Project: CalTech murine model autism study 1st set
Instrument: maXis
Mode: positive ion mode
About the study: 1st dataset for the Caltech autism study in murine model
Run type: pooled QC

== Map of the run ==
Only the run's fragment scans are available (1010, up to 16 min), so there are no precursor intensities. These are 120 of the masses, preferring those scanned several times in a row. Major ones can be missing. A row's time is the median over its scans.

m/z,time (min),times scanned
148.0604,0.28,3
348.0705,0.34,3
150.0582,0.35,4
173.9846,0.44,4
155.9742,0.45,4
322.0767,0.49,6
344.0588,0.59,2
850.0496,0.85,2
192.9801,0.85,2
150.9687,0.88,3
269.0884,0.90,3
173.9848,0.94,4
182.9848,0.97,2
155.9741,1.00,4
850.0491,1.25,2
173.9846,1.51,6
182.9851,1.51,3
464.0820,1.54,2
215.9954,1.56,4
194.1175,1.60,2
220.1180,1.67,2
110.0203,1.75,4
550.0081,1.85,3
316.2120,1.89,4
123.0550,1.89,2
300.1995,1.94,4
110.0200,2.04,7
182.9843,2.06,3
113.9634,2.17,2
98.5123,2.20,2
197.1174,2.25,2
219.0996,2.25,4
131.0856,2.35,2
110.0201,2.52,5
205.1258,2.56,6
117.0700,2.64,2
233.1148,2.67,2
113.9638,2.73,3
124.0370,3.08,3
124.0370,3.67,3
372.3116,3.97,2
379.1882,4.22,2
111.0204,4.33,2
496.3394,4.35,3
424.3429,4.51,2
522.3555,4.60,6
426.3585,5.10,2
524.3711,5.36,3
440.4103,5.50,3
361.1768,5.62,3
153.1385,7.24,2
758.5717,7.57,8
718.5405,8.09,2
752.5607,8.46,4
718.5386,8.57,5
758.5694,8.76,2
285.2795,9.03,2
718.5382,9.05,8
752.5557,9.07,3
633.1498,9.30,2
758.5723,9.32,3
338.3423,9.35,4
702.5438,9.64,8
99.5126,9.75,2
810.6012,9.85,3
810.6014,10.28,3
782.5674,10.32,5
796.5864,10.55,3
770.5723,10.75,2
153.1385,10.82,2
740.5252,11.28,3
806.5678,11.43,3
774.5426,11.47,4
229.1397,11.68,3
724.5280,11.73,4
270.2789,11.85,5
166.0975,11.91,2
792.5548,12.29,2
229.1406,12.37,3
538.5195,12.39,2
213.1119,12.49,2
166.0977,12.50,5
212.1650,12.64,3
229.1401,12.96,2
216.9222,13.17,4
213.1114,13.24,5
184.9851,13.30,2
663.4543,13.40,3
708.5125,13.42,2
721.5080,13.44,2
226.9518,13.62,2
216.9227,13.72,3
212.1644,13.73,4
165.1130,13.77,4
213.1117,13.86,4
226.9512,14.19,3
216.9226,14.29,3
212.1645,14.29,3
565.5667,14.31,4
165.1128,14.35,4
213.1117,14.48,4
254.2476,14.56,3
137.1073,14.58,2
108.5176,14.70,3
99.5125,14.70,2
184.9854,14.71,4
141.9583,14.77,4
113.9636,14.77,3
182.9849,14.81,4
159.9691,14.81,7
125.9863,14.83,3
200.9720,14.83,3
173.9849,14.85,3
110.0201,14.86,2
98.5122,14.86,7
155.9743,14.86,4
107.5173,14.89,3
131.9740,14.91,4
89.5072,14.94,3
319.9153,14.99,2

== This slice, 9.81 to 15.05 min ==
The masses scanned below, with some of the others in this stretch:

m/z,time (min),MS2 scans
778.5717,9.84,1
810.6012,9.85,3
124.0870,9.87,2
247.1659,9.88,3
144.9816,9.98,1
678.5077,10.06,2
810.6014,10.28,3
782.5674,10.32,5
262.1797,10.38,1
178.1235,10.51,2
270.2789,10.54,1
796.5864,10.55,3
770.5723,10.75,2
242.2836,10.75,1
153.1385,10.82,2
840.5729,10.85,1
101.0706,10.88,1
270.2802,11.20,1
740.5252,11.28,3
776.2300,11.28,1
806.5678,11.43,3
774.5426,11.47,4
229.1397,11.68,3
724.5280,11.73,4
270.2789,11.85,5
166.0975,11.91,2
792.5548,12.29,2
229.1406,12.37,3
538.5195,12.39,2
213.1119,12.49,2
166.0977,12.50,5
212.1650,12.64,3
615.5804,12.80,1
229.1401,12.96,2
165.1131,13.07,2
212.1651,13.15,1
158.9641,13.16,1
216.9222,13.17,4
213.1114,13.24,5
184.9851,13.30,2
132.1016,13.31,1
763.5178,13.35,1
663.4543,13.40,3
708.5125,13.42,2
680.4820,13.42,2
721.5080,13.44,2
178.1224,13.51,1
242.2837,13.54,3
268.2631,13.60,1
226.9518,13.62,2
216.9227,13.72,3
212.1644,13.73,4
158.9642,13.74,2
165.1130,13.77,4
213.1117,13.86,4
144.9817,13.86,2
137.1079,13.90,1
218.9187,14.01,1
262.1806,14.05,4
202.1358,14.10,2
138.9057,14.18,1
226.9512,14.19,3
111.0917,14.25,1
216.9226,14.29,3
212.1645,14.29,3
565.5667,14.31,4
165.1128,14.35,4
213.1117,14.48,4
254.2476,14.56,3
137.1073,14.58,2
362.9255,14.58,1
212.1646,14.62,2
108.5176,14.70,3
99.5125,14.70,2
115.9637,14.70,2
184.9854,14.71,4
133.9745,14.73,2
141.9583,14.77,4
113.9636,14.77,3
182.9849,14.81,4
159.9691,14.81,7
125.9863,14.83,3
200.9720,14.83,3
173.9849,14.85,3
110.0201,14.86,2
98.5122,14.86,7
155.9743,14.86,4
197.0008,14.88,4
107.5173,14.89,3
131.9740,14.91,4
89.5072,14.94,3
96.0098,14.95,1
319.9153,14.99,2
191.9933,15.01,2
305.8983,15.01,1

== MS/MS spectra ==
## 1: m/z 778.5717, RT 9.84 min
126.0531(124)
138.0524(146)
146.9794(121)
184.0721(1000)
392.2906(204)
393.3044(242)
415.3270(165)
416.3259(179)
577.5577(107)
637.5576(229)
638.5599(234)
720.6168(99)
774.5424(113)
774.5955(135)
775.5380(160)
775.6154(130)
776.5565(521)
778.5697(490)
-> Best ion formula, uncertain: C45H81NO7P+. Estimated probability 0.75. Likely class: Glycerophospholipids.
Fragment ions: 184.0721: C5H15NO4P+; 416.3259: C23H47NO3P+; 637.5576: C43H73O3+; 638.5599: C39H77NO3P+; 778.5697: precursor

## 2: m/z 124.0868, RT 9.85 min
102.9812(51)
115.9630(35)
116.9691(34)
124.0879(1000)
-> Ion C6H10N3+, likely [M+H]+ of C6H9N3; structure open.

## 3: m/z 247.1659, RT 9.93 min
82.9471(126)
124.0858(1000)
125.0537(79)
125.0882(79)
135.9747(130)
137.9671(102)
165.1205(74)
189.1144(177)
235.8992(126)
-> Composition C12H19N6+; not identified further. This scan alone may not settle the call. Estimated probability 0.94.
Fragment ions: 124.0858: C6H10N3+

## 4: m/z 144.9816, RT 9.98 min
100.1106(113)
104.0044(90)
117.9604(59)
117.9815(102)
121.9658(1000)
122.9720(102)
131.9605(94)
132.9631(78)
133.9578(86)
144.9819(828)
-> Likely inorganic or metal-containing ion. Estimated probability 0.80.

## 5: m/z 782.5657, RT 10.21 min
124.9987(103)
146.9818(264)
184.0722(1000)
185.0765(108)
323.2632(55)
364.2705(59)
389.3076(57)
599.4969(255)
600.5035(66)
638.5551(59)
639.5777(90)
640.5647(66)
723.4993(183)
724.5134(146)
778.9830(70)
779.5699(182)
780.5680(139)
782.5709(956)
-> Ion C44H81NO8P+, likely [M+H]+ of C44H80NO8P; structure open. Estimated probability 0.89.
Fragment ions: 124.9987: C2H6O4P+; 184.0722: C5H15NO4P+; 640.5647: C42H74NO3+

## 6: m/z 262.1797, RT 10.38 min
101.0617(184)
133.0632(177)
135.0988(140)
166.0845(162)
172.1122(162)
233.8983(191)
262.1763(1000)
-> Ion C16H24NO2+, likely [M+H]+ of C16H23NO2; structure open.

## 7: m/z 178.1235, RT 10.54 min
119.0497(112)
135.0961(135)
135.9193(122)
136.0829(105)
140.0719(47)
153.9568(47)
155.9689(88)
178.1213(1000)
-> Best ion formula, uncertain: C11H16NO+. This scan alone may not settle the call.

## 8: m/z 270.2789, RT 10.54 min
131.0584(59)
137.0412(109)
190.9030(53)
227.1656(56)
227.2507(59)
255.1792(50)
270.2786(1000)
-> Best ion formula, uncertain: C17H36NO+.

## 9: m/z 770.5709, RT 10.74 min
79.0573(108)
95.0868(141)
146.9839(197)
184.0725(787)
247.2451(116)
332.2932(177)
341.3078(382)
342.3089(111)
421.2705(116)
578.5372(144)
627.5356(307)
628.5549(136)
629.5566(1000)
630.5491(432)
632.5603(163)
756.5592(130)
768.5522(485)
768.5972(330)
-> Composition C43H81NO8P+; not identified further. Estimated probability 0.96. Likely class: Glycerophospholipids.
Fragment ions: 146.9839: C4H4O4P+; 184.0725: C5H15NO4P+; 332.2932: C22H38NO+; 341.3078: C24H39N+•; 627.5356: C41H71O4+; 632.5603: C40H74NO4+

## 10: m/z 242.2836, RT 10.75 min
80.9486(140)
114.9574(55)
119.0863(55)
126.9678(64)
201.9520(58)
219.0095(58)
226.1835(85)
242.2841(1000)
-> Best ion formula, uncertain: C16H36N+.

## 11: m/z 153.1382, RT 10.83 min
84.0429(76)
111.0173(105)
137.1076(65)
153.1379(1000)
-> Best ion formula, uncertain: C9H17N2+.

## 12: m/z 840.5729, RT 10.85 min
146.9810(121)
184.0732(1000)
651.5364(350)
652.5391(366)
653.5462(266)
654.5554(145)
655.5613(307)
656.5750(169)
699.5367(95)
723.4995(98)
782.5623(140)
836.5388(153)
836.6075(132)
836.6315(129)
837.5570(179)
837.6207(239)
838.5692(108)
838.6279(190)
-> Ion C46H83NO10P+, likely [M+H]+ of C46H82NO10P; structure open. Estimated probability 0.97. Likely class: Glycerophospholipids.
Fragment ions: 184.0732: C5H15NO4P+; 652.5391: C39H75NO4P+; 654.5554: C39H77NO4P+; 655.5613: C43H75O4+; 782.5623: C44H81NO8P+

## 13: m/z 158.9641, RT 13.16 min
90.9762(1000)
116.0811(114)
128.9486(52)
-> Likely salt cluster ion. This scan alone may not settle the call. Estimated probability 0.67.

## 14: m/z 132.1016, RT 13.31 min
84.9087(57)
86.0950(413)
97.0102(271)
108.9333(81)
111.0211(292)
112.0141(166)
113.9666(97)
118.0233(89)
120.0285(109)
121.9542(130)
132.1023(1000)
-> [M+H]+ of C6H13NO2; a weak lead is Leucine, CC(C)CC(N)C(=O)O or something close to it.

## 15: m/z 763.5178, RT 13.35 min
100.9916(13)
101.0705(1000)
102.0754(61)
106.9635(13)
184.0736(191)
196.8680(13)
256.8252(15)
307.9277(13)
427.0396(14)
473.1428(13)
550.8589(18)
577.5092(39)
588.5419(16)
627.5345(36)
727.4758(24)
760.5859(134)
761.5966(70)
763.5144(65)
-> Best ion formula, uncertain: C42H77NaO8P+. This ion alone may not settle the call. Much of the strong signal is not assigned to this ion.

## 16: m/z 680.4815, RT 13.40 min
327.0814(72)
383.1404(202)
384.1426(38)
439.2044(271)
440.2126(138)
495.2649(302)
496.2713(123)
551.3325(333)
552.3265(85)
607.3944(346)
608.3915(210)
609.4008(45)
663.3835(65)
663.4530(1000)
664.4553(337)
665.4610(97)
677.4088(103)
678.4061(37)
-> Tentatively Tris(2,4-di-tert-butylphenyl)phosphate, CC(C)(C)c1ccc(OP(=O)(Oc2ccc(C(C)(C)C)cc2C(C)(C)C)Oc2ccc(C(C)(C)C)cc2C(C)(C)C)c(C(C)(C)C)c1 (C42H63O4P, [M+NH4]+). Estimated probability 0.60.
Ranked candidates for C42H63O4P [M+NH4]+: Tris(2,4-di-tert-butylphenyl)phosphate, CC(C)(C)c1ccc(OP(=O)(Oc2ccc(C(C)(C)C)cc2C(C)(C)C)Oc2ccc(C(C)(C)C)cc2C(C)(C)C)c(C(C)(C)C)c1 60%; other 40%
Fragment ions: 383.1404: C22H24O4P+; 439.2044: C26H32O4P+; 440.2126: C26H33O4P+•; 495.2649: C30H40O4P+; 496.2713: C30H41O4P+•; 663.4530: C42H64O4P+

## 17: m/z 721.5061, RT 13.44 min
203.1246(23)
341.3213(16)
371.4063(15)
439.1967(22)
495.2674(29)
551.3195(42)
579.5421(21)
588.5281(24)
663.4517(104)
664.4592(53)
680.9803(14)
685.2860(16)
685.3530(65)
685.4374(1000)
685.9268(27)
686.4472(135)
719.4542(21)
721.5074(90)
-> Best ion formula, uncertain: C44H70N2O4P+. This ion alone may not settle the call. Much of the strong signal is not assigned to this ion.

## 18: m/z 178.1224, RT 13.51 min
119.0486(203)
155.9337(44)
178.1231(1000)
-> Composition C11H16NO+; not identified further. This scan alone may not settle the call. Estimated probability 0.96.
Fragment ions: 119.0486: C8H7O+; 178.1231: precursor

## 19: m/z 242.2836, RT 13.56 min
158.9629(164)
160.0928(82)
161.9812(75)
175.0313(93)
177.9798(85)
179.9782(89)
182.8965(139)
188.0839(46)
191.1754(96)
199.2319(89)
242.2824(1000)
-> Best ion formula, uncertain: C16H36N+.

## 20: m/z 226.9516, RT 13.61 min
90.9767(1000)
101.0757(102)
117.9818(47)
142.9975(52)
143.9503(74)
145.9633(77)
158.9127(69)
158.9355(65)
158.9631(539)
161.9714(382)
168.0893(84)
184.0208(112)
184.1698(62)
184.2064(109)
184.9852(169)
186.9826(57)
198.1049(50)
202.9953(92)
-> Likely salt cluster ion. Estimated probability 0.80.

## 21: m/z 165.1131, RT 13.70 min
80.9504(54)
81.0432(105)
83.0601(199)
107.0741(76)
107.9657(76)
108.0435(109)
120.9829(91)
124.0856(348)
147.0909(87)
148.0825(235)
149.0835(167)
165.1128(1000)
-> Best ion formula, uncertain: C8H13N4+.

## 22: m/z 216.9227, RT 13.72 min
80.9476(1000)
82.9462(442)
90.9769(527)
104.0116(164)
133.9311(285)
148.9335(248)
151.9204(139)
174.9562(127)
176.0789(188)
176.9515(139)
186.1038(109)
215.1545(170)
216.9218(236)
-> Probably not a sample metabolite as such: salt cluster ion, C2O2ClF3Na3+. Estimated probability 0.97.

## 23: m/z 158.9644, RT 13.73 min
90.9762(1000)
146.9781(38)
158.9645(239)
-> Likely salt cluster ion. This scan alone may not settle the call. Estimated probability 0.81.

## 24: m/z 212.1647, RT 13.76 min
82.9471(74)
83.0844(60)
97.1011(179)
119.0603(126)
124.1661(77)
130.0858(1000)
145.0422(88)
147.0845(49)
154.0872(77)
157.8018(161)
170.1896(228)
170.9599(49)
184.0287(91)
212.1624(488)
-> Ion C12H22NO2+, likely [M+H]+ of C12H21NO2; structure open. This scan alone may not settle the call. Estimated probability 0.81.
Ranked candidates for C12H21NO2 [M+H]+: 1-(cyclohexylamino)cyclopentane-1-carboxylic acid, O=C(O)C1(NC2CCCCC2)CCCC1 13%; cyclohexyl piperidine-2-carboxylate, O=C(OC1CCCCC1)C1CCCCN1 4%; cyclohexyl piperidine-1-carboxylate, O=C(OC1CCCCC1)N1CCCCC1 3%; other 80%
Fragment ions: 83.0844: C6H11+; 97.1011: C7H13+; 130.0858: C6H12NO2+; 212.1624: precursor

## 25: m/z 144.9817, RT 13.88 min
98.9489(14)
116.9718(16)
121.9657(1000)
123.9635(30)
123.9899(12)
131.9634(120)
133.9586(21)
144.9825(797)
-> Likely inorganic or metal-containing ion. Estimated probability 0.80.

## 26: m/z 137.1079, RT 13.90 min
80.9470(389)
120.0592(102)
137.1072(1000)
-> Best ion formula, uncertain: C8H13N2+. This scan alone may not settle the call.

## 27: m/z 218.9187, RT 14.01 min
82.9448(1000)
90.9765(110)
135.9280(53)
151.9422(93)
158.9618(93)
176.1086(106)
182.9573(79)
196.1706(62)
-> Likely inorganic or metal-containing ion. This scan alone may not settle the call. Estimated probability 0.61.

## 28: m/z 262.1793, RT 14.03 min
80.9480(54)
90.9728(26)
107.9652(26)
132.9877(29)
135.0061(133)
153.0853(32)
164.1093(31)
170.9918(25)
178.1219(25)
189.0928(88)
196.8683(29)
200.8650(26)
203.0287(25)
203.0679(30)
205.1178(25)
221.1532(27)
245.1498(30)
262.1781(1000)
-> Best ion formula, uncertain: C16H24NO2+. This scan alone may not settle the call.

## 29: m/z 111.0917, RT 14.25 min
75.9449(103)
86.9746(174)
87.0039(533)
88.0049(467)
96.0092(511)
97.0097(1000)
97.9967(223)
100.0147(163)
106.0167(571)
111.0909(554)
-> Best ion formula, uncertain: C6H11N2+. This scan alone may not settle the call. Much of the strong signal is not assigned to this ion.

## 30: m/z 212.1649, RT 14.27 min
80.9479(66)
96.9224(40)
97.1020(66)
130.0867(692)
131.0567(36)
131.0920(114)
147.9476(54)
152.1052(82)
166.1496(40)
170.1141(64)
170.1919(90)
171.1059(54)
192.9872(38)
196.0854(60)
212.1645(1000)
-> Ion C12H22NO2+, likely [M+H]+ of C12H21NO2; structure open. Estimated probability 0.81.
Fragment ions: 97.1020: C7H13+; 130.0867: C6H12NO2+; 152.1052: C9H14NO+; 212.1645: precursor

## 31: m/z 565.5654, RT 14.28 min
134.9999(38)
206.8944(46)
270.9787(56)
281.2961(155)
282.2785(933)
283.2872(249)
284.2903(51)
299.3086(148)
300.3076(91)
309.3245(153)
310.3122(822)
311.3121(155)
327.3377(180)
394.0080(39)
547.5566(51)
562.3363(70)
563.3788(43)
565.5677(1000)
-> Likely N-[2-(hexadecanoylamino)ethyl]octadecanamide, CCCCCCCCCCCCCCCCCC(=O)NCCNC(=O)CCCCCCCCCCCCCCC or a close isomer (C36H72N2O2, [M+H]+). This scan alone may not settle the call. Estimated probability 0.74.
Fragment ions: 281.2961: C18H37N2+; 282.2785: C18H36NO+; 309.3245: C20H41N2+; 327.3377: C20H43N2O+; 547.5566: C36H71N2O+; 565.5677: precursor

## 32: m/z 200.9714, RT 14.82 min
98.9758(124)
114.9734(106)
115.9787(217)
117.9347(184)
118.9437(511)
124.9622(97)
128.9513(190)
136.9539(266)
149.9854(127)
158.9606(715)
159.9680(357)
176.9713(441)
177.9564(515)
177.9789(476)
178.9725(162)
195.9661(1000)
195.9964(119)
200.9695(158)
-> Likely inorganic or metal-containing ion. Estimated probability 0.80.

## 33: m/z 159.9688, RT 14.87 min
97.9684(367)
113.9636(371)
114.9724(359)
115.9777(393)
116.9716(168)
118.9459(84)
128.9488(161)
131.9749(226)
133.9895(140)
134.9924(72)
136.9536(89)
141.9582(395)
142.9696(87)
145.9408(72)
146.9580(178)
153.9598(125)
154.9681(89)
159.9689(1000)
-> Best ion formula, uncertain: C4H2NO4S+. This scan alone may not settle the call.

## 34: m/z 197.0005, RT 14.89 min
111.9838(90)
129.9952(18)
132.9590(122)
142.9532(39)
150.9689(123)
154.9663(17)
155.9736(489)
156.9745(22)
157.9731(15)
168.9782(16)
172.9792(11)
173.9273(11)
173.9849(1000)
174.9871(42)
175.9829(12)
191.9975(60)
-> Likely inorganic or metal-containing ion. Estimated probability 0.80.

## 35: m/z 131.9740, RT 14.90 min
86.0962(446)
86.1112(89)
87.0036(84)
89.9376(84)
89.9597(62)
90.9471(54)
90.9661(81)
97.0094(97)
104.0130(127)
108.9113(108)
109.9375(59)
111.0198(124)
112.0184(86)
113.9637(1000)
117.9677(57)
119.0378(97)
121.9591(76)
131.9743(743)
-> Probably not a sample metabolite as such: iron adduct ion, FeC2H6NO2+. This scan alone may not settle the call. Estimated probability 0.92.

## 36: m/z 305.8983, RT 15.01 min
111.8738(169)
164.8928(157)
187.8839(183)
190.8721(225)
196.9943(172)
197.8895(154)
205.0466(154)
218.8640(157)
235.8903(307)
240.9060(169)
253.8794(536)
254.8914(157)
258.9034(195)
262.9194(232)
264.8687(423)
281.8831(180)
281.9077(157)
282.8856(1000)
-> Likely inorganic or metal-containing ion. This scan alone may not settle the call. Estimated probability 0.72.

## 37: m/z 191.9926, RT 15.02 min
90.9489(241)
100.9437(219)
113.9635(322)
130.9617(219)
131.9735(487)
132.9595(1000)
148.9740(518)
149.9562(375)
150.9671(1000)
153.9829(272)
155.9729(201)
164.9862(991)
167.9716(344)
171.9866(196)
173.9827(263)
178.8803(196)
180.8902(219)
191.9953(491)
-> Mass differences fit H2O to 173.9827, HF to 171.9866.

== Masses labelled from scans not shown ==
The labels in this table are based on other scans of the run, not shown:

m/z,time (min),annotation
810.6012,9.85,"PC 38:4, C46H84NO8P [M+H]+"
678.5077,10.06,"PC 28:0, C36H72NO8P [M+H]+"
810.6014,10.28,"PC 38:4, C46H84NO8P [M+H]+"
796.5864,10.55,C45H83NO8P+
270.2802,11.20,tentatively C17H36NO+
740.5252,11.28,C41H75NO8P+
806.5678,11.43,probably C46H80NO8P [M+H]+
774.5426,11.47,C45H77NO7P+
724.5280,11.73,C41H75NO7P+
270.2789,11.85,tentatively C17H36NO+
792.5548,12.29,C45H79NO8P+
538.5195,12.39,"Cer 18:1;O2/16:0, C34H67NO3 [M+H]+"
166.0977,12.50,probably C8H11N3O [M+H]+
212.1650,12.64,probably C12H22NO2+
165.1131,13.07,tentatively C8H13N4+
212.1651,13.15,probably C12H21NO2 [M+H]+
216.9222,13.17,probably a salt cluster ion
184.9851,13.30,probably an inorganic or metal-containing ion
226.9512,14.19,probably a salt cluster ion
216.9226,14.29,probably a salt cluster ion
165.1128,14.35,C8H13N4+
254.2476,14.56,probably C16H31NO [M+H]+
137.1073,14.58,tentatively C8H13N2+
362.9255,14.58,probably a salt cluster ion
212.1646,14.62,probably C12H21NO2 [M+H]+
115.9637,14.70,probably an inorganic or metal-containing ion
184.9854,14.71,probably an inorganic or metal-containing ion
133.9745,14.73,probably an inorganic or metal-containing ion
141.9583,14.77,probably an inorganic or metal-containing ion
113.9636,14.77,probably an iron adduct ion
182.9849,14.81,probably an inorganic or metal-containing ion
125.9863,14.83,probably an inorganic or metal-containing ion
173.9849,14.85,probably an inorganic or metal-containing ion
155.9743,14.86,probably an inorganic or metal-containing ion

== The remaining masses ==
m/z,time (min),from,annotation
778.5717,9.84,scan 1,tentatively C45H81NO7P+
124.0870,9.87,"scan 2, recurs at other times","probably C6H9N3 [M+H]+ (perhaps background, or a peak's tail)"
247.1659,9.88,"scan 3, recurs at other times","probably C12H19N6+ (perhaps background, or a peak's tail)"
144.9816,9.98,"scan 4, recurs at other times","probably an inorganic or metal-containing ion (perhaps background, or a peak's tail)"
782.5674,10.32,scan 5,probably C44H80NO8P [M+H]+
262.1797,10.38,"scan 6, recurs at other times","probably C16H23NO2 [M+H]+ (perhaps background, or a peak's tail)"
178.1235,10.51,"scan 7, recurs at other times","tentatively C11H16NO+ (perhaps background, or a peak's tail)"
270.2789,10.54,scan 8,tentatively C17H36NO+
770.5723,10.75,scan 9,C43H81NO8P+
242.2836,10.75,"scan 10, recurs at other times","tentatively C16H36N+ (perhaps background, or a peak's tail)"
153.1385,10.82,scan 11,tentatively C9H17N2+
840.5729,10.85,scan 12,probably C46H82NO10P [M+H]+
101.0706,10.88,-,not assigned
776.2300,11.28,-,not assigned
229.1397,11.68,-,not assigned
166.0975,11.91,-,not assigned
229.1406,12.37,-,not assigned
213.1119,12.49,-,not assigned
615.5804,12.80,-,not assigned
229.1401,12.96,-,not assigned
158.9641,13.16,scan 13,probably a salt cluster ion
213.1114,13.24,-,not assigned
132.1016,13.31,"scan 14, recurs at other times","tentatively Leucine or an isomer, C6H13NO2 [M+H]+ (perhaps background, or a peak's tail)"
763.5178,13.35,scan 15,tentatively C42H77NaO8P+ (the spectrum may be mixed)
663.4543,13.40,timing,"probably [M+H]+ of the molecule that gives 680.4820 (tentatively Tris(2,4-di-tert-butylphenyl)phosphate), usually a lab contaminant"
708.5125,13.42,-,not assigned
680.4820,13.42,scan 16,"tentatively Tris(2,4-di-tert-butylphenyl)phosphate, C42H63O4P [M+NH4]+, usually a lab contaminant"
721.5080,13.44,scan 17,tentatively C44H70N2O4P+ (the spectrum may be mixed)
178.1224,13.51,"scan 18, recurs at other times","probably C11H16NO+ (perhaps background, or a peak's tail)"
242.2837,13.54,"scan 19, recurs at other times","tentatively C16H36N+ (perhaps background, or a peak's tail)"
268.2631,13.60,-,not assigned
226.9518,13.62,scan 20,probably a salt cluster ion
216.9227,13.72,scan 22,probably a salt cluster ion
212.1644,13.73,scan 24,probably C12H21NO2 [M+H]+
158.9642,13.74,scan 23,probably a salt cluster ion
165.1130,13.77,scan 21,tentatively C8H13N4+
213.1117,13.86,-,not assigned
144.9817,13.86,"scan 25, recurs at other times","probably an inorganic or metal-containing ion (perhaps background, or a peak's tail)"
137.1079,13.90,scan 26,tentatively C8H13N2+
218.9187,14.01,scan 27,probably an inorganic or metal-containing ion
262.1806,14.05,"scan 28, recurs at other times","tentatively C16H24NO2+ (perhaps background, or a peak's tail)"
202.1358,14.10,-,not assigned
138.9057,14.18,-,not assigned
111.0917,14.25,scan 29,tentatively C6H11N2+ (the spectrum may be mixed)
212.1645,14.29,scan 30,probably C12H21NO2 [M+H]+
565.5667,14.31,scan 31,"likely N-[2-(hexadecanoylamino)ethyl]octadecanamide or an isomer, C36H72N2O2 [M+H]+, usually a lab contaminant"
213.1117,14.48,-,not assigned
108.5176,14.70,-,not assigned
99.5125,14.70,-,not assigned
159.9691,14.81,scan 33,tentatively C4H2NO4S+
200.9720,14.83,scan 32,probably an inorganic or metal-containing ion
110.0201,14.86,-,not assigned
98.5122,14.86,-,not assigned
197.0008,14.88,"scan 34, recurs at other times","probably an inorganic or metal-containing ion (perhaps background, or a peak's tail)"
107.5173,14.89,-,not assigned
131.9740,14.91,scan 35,probably an iron adduct ion
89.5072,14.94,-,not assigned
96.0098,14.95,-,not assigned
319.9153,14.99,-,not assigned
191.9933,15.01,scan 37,not assigned
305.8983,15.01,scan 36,probably an inorganic or metal-containing ion

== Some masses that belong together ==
- At 13.42 min, 2 masses probably come from one molecule, tentatively Tris(2,4-di-tert-butylphenyl)phosphate (C42H63O4P), usually a lab contaminant: 680.4820 [M+NH4]+ and 663.4543 [M+H]+.